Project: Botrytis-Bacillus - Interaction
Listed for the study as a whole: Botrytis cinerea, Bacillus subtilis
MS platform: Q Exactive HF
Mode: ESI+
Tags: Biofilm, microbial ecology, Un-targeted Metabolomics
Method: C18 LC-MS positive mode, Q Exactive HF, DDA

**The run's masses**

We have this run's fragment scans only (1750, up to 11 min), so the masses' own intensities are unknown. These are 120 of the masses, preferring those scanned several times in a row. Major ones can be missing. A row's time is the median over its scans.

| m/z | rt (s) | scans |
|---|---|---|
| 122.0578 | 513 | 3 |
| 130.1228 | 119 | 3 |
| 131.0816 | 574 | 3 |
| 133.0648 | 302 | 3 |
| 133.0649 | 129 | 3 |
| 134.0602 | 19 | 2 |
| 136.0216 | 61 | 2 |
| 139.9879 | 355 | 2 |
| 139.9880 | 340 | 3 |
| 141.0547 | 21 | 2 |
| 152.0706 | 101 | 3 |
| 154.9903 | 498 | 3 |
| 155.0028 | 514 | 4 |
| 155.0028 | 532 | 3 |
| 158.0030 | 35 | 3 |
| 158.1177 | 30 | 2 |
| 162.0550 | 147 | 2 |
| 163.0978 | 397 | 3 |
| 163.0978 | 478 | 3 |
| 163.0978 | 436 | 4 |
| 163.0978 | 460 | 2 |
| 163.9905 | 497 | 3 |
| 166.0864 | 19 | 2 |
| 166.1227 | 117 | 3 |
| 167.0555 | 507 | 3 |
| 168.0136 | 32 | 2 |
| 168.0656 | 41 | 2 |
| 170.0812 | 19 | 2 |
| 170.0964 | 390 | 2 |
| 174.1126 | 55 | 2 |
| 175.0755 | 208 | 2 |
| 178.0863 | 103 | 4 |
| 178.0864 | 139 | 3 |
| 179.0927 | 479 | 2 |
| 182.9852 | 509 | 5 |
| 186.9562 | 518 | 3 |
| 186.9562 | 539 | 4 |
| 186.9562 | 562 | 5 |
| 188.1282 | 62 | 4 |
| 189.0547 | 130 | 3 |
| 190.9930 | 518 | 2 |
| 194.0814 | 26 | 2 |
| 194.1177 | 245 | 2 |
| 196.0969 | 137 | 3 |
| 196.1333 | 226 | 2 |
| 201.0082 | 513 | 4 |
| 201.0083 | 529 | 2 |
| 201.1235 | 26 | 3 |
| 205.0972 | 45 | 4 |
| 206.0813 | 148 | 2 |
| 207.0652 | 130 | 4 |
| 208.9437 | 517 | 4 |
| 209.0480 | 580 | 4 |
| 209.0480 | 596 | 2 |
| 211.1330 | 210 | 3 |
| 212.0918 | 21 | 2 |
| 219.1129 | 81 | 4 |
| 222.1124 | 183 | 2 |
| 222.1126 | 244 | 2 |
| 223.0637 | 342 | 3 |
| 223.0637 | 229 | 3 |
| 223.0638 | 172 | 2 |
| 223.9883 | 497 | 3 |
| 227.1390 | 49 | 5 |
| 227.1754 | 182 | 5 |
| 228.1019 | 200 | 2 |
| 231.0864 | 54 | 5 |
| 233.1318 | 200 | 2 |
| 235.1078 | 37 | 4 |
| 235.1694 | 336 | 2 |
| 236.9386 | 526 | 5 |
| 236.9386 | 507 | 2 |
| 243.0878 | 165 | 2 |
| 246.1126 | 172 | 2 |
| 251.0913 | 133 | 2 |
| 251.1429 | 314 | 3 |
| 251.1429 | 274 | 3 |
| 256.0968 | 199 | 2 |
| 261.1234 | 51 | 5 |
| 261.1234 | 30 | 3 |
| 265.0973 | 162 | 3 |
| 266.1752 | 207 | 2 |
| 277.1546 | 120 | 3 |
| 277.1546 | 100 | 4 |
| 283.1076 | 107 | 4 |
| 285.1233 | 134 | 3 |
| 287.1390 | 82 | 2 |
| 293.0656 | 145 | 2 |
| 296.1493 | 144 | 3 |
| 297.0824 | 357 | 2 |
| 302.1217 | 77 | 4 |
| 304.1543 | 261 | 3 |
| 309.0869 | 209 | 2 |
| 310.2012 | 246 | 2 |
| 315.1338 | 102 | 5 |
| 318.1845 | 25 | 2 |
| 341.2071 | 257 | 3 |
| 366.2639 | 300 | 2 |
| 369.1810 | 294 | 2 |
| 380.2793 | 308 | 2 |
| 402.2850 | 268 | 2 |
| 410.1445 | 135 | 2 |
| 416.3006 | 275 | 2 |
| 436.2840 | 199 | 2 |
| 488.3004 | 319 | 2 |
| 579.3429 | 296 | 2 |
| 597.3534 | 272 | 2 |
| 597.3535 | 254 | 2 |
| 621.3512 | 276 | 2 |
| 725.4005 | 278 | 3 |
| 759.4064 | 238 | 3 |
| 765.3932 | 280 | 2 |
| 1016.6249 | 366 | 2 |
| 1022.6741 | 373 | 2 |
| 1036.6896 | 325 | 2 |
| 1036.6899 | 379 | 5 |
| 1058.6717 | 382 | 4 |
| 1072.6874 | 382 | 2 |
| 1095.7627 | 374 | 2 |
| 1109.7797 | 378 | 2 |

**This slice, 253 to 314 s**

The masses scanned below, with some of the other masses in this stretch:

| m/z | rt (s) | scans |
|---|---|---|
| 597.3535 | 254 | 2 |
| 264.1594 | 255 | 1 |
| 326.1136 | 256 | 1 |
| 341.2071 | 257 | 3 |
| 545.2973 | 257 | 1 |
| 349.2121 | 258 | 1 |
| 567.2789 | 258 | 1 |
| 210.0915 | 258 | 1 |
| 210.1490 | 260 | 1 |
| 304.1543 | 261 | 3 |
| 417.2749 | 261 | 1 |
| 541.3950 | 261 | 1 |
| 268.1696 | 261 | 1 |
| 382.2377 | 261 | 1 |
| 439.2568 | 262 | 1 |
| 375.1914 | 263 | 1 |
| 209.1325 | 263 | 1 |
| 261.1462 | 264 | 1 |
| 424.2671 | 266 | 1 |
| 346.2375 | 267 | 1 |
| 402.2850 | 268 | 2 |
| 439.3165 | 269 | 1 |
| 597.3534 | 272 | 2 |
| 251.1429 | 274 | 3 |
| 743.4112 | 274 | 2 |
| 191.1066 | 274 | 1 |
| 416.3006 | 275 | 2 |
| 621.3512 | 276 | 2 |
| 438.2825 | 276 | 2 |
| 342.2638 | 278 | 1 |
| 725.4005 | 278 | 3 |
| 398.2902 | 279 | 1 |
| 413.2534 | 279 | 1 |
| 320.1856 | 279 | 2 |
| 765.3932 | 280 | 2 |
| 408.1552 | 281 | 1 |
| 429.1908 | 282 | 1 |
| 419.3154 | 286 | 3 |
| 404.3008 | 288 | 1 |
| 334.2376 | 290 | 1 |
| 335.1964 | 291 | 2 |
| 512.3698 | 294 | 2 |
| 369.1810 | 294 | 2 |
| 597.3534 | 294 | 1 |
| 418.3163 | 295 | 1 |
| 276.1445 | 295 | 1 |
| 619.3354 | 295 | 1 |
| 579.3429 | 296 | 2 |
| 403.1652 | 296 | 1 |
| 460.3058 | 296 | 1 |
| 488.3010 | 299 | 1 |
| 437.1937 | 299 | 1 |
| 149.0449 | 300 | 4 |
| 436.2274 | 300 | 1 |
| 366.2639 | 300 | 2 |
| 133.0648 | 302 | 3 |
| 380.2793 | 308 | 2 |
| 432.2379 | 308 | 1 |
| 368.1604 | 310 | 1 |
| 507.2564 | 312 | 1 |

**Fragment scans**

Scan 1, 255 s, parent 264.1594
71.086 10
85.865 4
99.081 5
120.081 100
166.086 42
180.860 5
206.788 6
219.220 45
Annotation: C15H22NO3+; most likely C15H21NO3 as [M+H]+. No structure assigned. Estimated probability 0.95. Class: Carboxylic acids and derivatives.
Possible structures for C15H21NO3 [M+H]+ (probability):
Phe-C6:0, CCCCCC(=O)NC(Cc1ccccc1)C(=O)O (0.28)
2-(4-methylpentanoylamino)-3-phenylpropanoic acid, CC(C)CCC(=O)NC(Cc1ccccc1)C(=O)O (0.22)
none of these (0.50)
Peaks:
71.086 C5H11+ (C10H11NO3 lost)
99.081 C6H11O+ (C9H11NO2 lost)
120.081 C8H10N+ (C7H12O3 lost)
166.086 C9H12NO2+ (C6H10O lost)

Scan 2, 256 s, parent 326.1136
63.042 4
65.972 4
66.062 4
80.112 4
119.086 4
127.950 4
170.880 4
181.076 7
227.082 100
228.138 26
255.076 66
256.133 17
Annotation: C17H16N3O4+; most likely C17H15N3O4 as [M+H]+. No structure assigned. Estimated probability 0.99.
Possible structures for C17H15N3O4 [M+H]+ (probability):
CC(=O)c1nc(C(=O)NC(C)C(=O)O)cc2c1[nH]c1ccccc12 (in silico) (0.21)
none of these (0.79)
Peaks:
119.086 C9H11+
181.076 C12H9N2+ (C5H7NO4 lost)
227.082 C13H11N2O2+ (C4H5NO2 lost)
255.076 C14H11N2O3+ (C3H5NO lost)

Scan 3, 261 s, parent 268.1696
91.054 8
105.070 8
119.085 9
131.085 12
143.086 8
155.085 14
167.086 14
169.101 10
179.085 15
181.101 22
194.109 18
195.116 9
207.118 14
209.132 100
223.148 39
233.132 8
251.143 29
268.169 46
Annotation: Composition C18H22NO+; not identified further. Estimated probability 0.99.
Peaks:
91.054 C7H7+ (C11H15NO lost)
105.070 C8H9+ (C10H13NO lost)
119.085 C9H11+ (C9H11NO lost)
131.085 C10H11+ (C8H11NO lost)
143.086 C11H11+ (C7H11NO lost)
155.085 C12H11+ (C6H11NO lost)
167.086 C13H11+ (C5H11NO lost)
169.101 C13H13+ (C5H9NO lost)
179.085 C14H11+ (C4H11NO lost)
181.101 C14H13+ (C4H9NO lost)
194.109 C15H14+•
195.116 C15H15+ (C3H7NO lost)
207.118 C16H15+ (C2H7NO lost)
209.132 C16H17+ (C2H5NO lost)
223.148 C17H19+ (CH3NO lost)
233.132 C18H17+ (H2O + NH3 lost)
251.143 C18H19O+ (NH3 lost)
268.169 C18H22NO+ precursor

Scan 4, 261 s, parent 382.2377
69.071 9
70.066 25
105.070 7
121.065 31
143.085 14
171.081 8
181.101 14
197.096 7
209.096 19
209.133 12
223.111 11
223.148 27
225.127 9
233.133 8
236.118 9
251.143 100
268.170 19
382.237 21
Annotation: Composition C24H32NO3+; not identified further. Estimated probability 0.96.
Peaks:
69.071 C5H9+
70.066 C4H8N+
105.070 C8H9+
121.065 C8H9O+
143.085 C11H11+
171.081 C12H11O+
181.101 C14H13+
197.096 C14H13O+ (C10H19NO2 lost)
209.096 C15H13O+ (C9H19NO2 lost)
209.133 C16H17+ (C8H15NO3 lost)
223.111 C16H15O+ (C8H17NO2 lost)
223.148 C17H19+ (C7H13NO3 lost)
225.127 C16H17O+ (C8H15NO2 lost)
233.133 C18H17+ (C6H15NO3 lost)
251.143 C18H19O+ (C6H13NO2 lost)
268.170 C18H22NO+ (C6H10O2 lost)
382.237 C24H32NO3+ precursor

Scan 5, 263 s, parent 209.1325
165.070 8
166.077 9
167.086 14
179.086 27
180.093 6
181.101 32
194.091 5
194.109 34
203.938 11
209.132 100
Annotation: Composition C16H17+; not identified further. Estimated probability 0.99.
Peaks:
165.070 C13H9+ (C3H8 lost)
166.077 C13H10+•
167.086 C13H11+ (C3H6 lost)
179.086 C14H11+ (C2H6 lost)
180.093 C14H12+•
181.101 C14H13+ (C2H4 lost)
194.109 C15H14+•
209.132 C16H17+ precursor

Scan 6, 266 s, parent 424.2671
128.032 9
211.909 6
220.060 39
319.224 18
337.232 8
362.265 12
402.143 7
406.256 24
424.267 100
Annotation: C21H39NNaO6+; most likely C21H39NO6 as [M+Na]+. No structure assigned.

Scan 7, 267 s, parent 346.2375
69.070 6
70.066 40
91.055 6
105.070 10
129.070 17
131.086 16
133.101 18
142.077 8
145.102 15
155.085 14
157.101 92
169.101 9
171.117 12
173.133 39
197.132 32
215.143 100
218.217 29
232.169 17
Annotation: Composition C21H32NO3+; not identified further. Estimated probability 1.00.
Peaks:
69.070 C5H9+
70.066 C4H8N+
91.055 C7H7+
105.070 C8H9+
129.070 C10H9+
131.086 C10H11+
133.101 C10H13+
145.102 C11H13+
155.085 C12H11+ (C9H21NO3 lost)
157.101 C12H13+ (C9H19NO3 lost)
169.101 C13H13+ (C8H19NO3 lost)
171.117 C13H15+ (C8H17NO3 lost)
173.133 C13H17+ (C8H15NO3 lost)
197.132 C15H17+ (C6H15NO3 lost)
215.143 C15H19O+ (C6H13NO2 lost)
232.169 C15H22NO+ (C6H10O2 lost)

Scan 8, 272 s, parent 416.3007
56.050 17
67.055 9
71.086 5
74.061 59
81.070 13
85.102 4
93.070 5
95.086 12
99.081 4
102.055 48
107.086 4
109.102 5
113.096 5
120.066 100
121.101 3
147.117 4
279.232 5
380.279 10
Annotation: C22H42NO6+; most likely C22H41NO6 as [M+H]+. No structure assigned. Estimated probability 0.96.
Peaks:
56.050 C3H6N+
67.055 C5H7+
71.086 C5H11+
74.061 C3H8NO+
81.070 C6H9+
85.102 C6H13+
93.070 C7H9+
95.086 C7H11+
99.081 C6H11O+
102.055 C4H8NO2+
109.102 C8H13+
113.096 C7H13O+
120.066 C4H10NO3+
279.232 C18H31O2+ (C4H11NO4 lost)

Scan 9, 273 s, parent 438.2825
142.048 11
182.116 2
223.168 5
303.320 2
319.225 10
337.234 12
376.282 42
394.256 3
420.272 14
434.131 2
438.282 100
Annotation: Comes out with scan 8, and the two masses fit one molecule, C22H41NO6, as [M+H]+ there and [M+Na]+ here. So this ion is probably C22H41NNaO6+.
Possible structures for C22H41NO6 [M+Na]+ (probability):
CC(O)C(NC(=O)CCCCCCCC1OC1CCCCCCCCO)C(=O)O (in silico) (0.07)
CC(O)C(NC(=O)CCCCCCCCCCCCCCCCC(=O)O)C(=O)O (in silico) (0.06)
none of these (0.87)
Peaks:
142.048 C4H9NNaO3+
182.116 C8H17NNaO2+
223.168 C12H24NaO2+
319.225 C18H32NaO3+ (C4H9NO3 lost)
420.272 C22H39NNaO5+ (H2O lost)
438.282 C22H41NNaO6+ precursor

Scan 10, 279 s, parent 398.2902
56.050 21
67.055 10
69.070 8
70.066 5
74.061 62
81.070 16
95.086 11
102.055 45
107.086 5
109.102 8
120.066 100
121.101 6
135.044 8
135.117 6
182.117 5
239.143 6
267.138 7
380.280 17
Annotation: Appears at about the same time as scan 8, and together they fit one molecule, C22H41NO6, as [M+H]+ there and [M+H-H2O]+ here. So this ion is probably C22H40NO5+.
Peaks:
56.050 C3H6N+
67.055 C5H7+
69.070 C5H9+
74.061 C3H8NO+
81.070 C6H9+
95.086 C7H11+
102.055 C4H8NO2+
107.086 C8H11+
109.102 C8H13+
120.066 C4H10NO3+
121.101 C9H13+
135.117 C10H15+
380.280 C22H38NO4+ (H2O lost)

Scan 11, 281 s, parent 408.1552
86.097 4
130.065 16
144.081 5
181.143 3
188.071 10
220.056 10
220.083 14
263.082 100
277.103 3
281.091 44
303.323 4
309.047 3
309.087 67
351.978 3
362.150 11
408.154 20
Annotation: C22H22N3O5+; most likely C22H21N3O5 as [M+H]+. No structure assigned.

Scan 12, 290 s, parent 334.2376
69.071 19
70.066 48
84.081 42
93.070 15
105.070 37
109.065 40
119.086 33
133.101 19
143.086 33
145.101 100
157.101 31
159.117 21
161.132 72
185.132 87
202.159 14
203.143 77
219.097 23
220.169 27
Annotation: Composition C20H32NO3+; not identified further. Estimated probability 1.00.
Peaks:
69.071 C5H9+
70.066 C4H8N+
84.081 C5H10N+
93.070 C7H9+
105.070 C8H9+
109.065 C7H9O+
119.086 C9H11+
133.101 C10H13+
143.086 C11H11+ (C9H21NO3 lost)
145.101 C11H13+ (C9H19NO3 lost)
157.101 C12H13+ (C8H19NO3 lost)
159.117 C12H15+ (C8H17NO3 lost)
161.132 C12H17+ (C8H15NO3 lost)
185.132 C14H17+ (C6H15NO3 lost)
202.159 C14H20N+ (C6H12O3 lost)
203.143 C14H19O+ (C6H13NO2 lost)
220.169 C14H22NO+ (C6H10O2 lost)

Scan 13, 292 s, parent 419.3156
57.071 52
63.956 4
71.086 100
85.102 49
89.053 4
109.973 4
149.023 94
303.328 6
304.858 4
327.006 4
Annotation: C26H43O4+; most likely C26H42O4 as [M+H]+. No structure assigned. Estimated probability 0.97.
Peaks:
57.071 C4H9+
71.086 C5H11+
85.102 C6H13+
149.023 C8H5O3+

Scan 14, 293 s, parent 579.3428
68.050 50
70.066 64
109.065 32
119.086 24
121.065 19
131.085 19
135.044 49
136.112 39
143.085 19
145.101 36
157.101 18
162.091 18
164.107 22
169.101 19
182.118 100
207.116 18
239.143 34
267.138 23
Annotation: Ion formula probably C34H47N2O6+. Estimated probability 0.81.
Peaks:
68.050 C4H6N+
70.066 C4H8N+
109.065 C7H9O+
119.086 C9H11+
121.065 C8H9O+
131.085 C10H11+
135.044 C8H7O2+
136.112 C9H14N+
143.085 C11H11+
145.101 C11H13+
157.101 C12H13+
162.091 C10H12NO+
164.107 C10H14NO+
169.101 C13H13+
182.118 C10H16NO2+
239.143 C17H19O+
267.138 C18H19O2+

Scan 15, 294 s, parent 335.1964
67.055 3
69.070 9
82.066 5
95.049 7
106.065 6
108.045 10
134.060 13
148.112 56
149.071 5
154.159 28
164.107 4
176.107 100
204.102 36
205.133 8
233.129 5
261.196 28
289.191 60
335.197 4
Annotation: C18H27N2O4+; most likely C18H26N2O4 as [M+H]+. No structure assigned. Estimated probability 0.86.
Peaks:
69.070 C5H9+
82.066 C5H8N+
95.049 C6H7O+
106.065 C7H8N+
108.045 C6H6NO+
134.060 C8H8NO+
148.112 C10H14N+ (C8H13NO4 lost)
149.071 C8H9N2O+ (C10H18O3 lost)
154.159 C10H20N+ (C8H7NO4 lost)
176.107 C11H14NO+ (C7H13NO3 lost)
204.102 C12H14NO2+ (C6H13NO2 lost)
233.129 C13H17N2O2+ (C5H10O2 lost)
261.196 C16H25N2O+ (C2H2O3 lost)
289.191 C17H25N2O2+ (CH2O2 lost)
335.197 C18H27N2O4+ precursor

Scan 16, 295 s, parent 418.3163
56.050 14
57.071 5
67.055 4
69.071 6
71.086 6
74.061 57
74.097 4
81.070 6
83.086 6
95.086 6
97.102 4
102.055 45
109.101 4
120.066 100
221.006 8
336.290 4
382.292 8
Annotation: C22H44NO6+; most likely C22H43NO6 as [M+H]+. No structure assigned. Estimated probability 0.99.
Possible structures for C22H43NO6 [M+H]+ (probability):
2-(9,10-dihydroxyoctadecanoylamino)-3-hydroxybutanoic acid, CCCCCCCCC(O)C(O)CCCCCCCC(=O)NC(C(=O)O)C(C)O (0.46)
none of these (0.54)
Peaks:
56.050 C3H6N+
57.071 C4H9+
69.071 C5H9+
71.086 C5H11+
74.061 C3H8NO+
74.097 C4H12N+
81.070 C6H9+
83.086 C6H11+
95.086 C7H11+
97.102 C7H13+
102.055 C4H8NO2+
109.101 C8H13+
120.066 C4H10NO3+

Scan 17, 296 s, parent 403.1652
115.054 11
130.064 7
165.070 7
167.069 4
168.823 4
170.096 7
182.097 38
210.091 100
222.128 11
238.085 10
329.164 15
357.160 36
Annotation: C24H23N2O4+; most likely C24H22N2O4 as [M+H]+. No structure assigned. Estimated probability 0.86.
Peaks:
115.054 C9H7+
130.064 C9H8N+
165.070 C13H9+
182.097 C13H12N+
210.091 C14H12NO+ (C10H11NO3 lost)
222.128 C16H16N+ (C8H7NO4 lost)
357.160 C23H21N2O2+ (CH2O2 lost)

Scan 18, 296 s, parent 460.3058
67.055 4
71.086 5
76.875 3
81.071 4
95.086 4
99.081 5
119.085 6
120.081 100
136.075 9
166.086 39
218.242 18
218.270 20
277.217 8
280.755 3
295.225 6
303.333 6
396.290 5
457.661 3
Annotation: C27H42NO5+; most likely C27H41NO5 as [M+H]+. No structure assigned. Estimated probability 0.88.
Peaks:
67.055 C5H7+
71.086 C5H11+
99.081 C6H11O+
119.085 C9H11+
120.081 C8H10N+
136.075 C8H10NO+
166.086 C9H12NO2+
277.217 C18H29O2+ (C9H13NO3 lost)
396.290 C26H38NO2+ (CH2O2 + H2O lost)

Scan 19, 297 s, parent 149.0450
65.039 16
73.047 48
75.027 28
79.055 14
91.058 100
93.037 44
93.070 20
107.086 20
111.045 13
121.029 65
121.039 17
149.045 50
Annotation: Low-mass fragments fit 111.045 C6H7O2+, 79.055 C6H7+.

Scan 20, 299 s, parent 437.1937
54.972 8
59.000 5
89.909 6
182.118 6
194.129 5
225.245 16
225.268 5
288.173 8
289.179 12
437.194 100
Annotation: Composition C24H30NaO6+; not identified further. This scan alone may not settle the call.

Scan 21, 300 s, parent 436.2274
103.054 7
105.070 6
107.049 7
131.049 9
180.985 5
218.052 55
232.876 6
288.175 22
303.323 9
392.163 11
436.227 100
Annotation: Low-mass fragments fit 107.049 C7H7O+, 105.070 C8H9+, 103.054 C8H7+.

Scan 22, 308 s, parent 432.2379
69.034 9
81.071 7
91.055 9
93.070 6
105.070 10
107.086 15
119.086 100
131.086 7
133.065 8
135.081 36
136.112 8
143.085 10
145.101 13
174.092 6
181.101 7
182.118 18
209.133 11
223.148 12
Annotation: C24H34NO6+; most likely C24H33NO6 as [M+H]+. No structure assigned. Estimated probability 0.72.
Peaks:
69.034 C4H5O+
81.071 C6H9+
91.055 C7H7+
93.070 C7H9+
105.070 C8H9+
107.086 C8H11+
119.086 C9H11+
131.086 C10H11+
133.065 C9H9O+
135.081 C9H11O+
136.112 C9H14N+
143.085 C11H11+
145.101 C11H13+
174.092 C11H12NO+
181.101 C14H13+
182.118 C10H16NO2+
209.133 C16H17+
223.148 C17H19+

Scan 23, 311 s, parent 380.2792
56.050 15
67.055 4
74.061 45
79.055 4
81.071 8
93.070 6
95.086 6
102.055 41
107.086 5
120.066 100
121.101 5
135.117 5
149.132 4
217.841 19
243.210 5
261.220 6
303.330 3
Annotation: C22H38NO4+; most likely C22H37NO4 as [M+H]+. No structure assigned. Estimated probability 0.97.
Peaks:
56.050 C3H6N+
67.055 C5H7+
74.061 C3H8NO+
81.071 C6H9+
93.070 C7H9+
95.086 C7H11+
102.055 C4H8NO2+
107.086 C8H11+
120.066 C4H10NO3+
121.101 C9H13+
135.117 C10H15+

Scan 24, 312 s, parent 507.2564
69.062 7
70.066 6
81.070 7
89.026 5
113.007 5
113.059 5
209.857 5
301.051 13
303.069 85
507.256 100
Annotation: Low-mass fragments fit 81.070 C6H9+, 70.066 C4H8N+.

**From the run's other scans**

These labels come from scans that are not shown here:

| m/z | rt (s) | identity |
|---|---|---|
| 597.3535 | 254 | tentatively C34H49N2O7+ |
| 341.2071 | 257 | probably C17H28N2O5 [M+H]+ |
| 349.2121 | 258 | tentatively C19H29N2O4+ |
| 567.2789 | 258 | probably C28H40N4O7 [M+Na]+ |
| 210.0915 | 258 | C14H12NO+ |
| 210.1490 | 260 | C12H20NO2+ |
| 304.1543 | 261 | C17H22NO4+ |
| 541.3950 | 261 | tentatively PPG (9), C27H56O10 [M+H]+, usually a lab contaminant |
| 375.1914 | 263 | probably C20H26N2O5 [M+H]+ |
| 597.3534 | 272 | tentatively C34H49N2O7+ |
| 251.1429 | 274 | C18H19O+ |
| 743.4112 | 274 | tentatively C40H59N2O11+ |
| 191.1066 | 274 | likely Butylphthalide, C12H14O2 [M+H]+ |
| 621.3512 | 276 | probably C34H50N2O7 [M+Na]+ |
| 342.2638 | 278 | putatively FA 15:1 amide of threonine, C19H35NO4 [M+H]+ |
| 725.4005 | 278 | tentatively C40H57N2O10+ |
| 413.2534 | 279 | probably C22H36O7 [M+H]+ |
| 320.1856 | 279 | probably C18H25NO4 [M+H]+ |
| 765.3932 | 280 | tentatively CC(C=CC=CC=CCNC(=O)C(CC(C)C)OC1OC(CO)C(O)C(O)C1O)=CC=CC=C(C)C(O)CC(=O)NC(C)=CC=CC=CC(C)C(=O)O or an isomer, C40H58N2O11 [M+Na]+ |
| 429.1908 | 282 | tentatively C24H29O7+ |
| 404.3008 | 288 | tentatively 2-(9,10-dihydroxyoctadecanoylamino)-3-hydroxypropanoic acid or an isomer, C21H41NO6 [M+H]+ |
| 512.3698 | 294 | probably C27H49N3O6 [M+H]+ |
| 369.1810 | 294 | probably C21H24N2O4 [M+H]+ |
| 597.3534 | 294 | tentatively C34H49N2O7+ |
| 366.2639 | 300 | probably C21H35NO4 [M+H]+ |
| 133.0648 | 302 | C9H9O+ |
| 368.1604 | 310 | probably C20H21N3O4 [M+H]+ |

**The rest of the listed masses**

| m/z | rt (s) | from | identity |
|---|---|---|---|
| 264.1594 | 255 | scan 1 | probably C15H21NO3 [M+H]+ |
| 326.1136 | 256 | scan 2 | probably C17H15N3O4 [M+H]+ |
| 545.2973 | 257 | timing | probably [M+H]+ of the molecule that gives 567.2789 (C28H40N4O7) |
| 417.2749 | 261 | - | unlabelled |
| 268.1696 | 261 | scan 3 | C18H22NO+ |
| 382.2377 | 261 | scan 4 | C24H32NO3+ |
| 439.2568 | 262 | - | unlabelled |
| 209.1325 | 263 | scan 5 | C16H17+ |
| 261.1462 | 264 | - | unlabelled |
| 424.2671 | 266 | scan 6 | probably C21H39NO6 [M+Na]+ |
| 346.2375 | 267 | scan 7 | C21H32NO3+ |
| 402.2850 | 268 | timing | probably [M+H]+ of the molecule that gives 424.2671 (C21H39NO6) |
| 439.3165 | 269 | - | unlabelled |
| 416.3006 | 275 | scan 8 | probably C22H41NO6 [M+H]+ |
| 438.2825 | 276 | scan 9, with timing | probably [M+Na]+ of the molecule that gives 416.3006 (C22H41NO6) |
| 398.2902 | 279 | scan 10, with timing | probably [M+H-H2O]+ of the molecule that gives 416.3006 (C22H41NO6) |
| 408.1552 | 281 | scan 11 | probably C22H21N3O5 [M+H]+ |
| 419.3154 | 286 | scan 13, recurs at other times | probably C26H42O4 [M+H]+ (perhaps background, or a peak's tail) |
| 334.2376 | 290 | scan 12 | C20H32NO3+ |
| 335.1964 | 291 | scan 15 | probably C18H26N2O4 [M+H]+ |
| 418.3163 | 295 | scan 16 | probably C22H43NO6 [M+H]+ |
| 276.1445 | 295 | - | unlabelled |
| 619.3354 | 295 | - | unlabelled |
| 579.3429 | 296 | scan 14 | tentatively C34H47N2O6+ |
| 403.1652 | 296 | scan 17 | probably C24H22N2O4 [M+H]+ |
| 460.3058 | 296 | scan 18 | probably C27H41NO5 [M+H]+ |
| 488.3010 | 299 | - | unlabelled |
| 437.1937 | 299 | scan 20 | probably C24H30NaO6+ |
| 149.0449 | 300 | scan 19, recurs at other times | unlabelled (perhaps background, or a peak's tail) |
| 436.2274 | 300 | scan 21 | unlabelled |
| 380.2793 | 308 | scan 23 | probably C22H37NO4 [M+H]+ |
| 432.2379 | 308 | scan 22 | probably C24H33NO6 [M+H]+ |
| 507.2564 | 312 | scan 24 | unlabelled |

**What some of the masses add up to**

- At 258 s, 2 masses probably come from one molecule, C28H40N4O7: 567.2789 [M+Na]+ and 545.2973 [M+H]+.
- At 266 s, 2 masses probably come from one molecule, C21H39NO6: 424.2671 [M+Na]+ and 402.2850 [M+H]+.
- At 275 s, 3 masses probably come from one molecule, C22H41NO6: 416.3006 [M+H]+, 438.2825 [M+Na]+ and 398.2902 [M+H-H2O]+.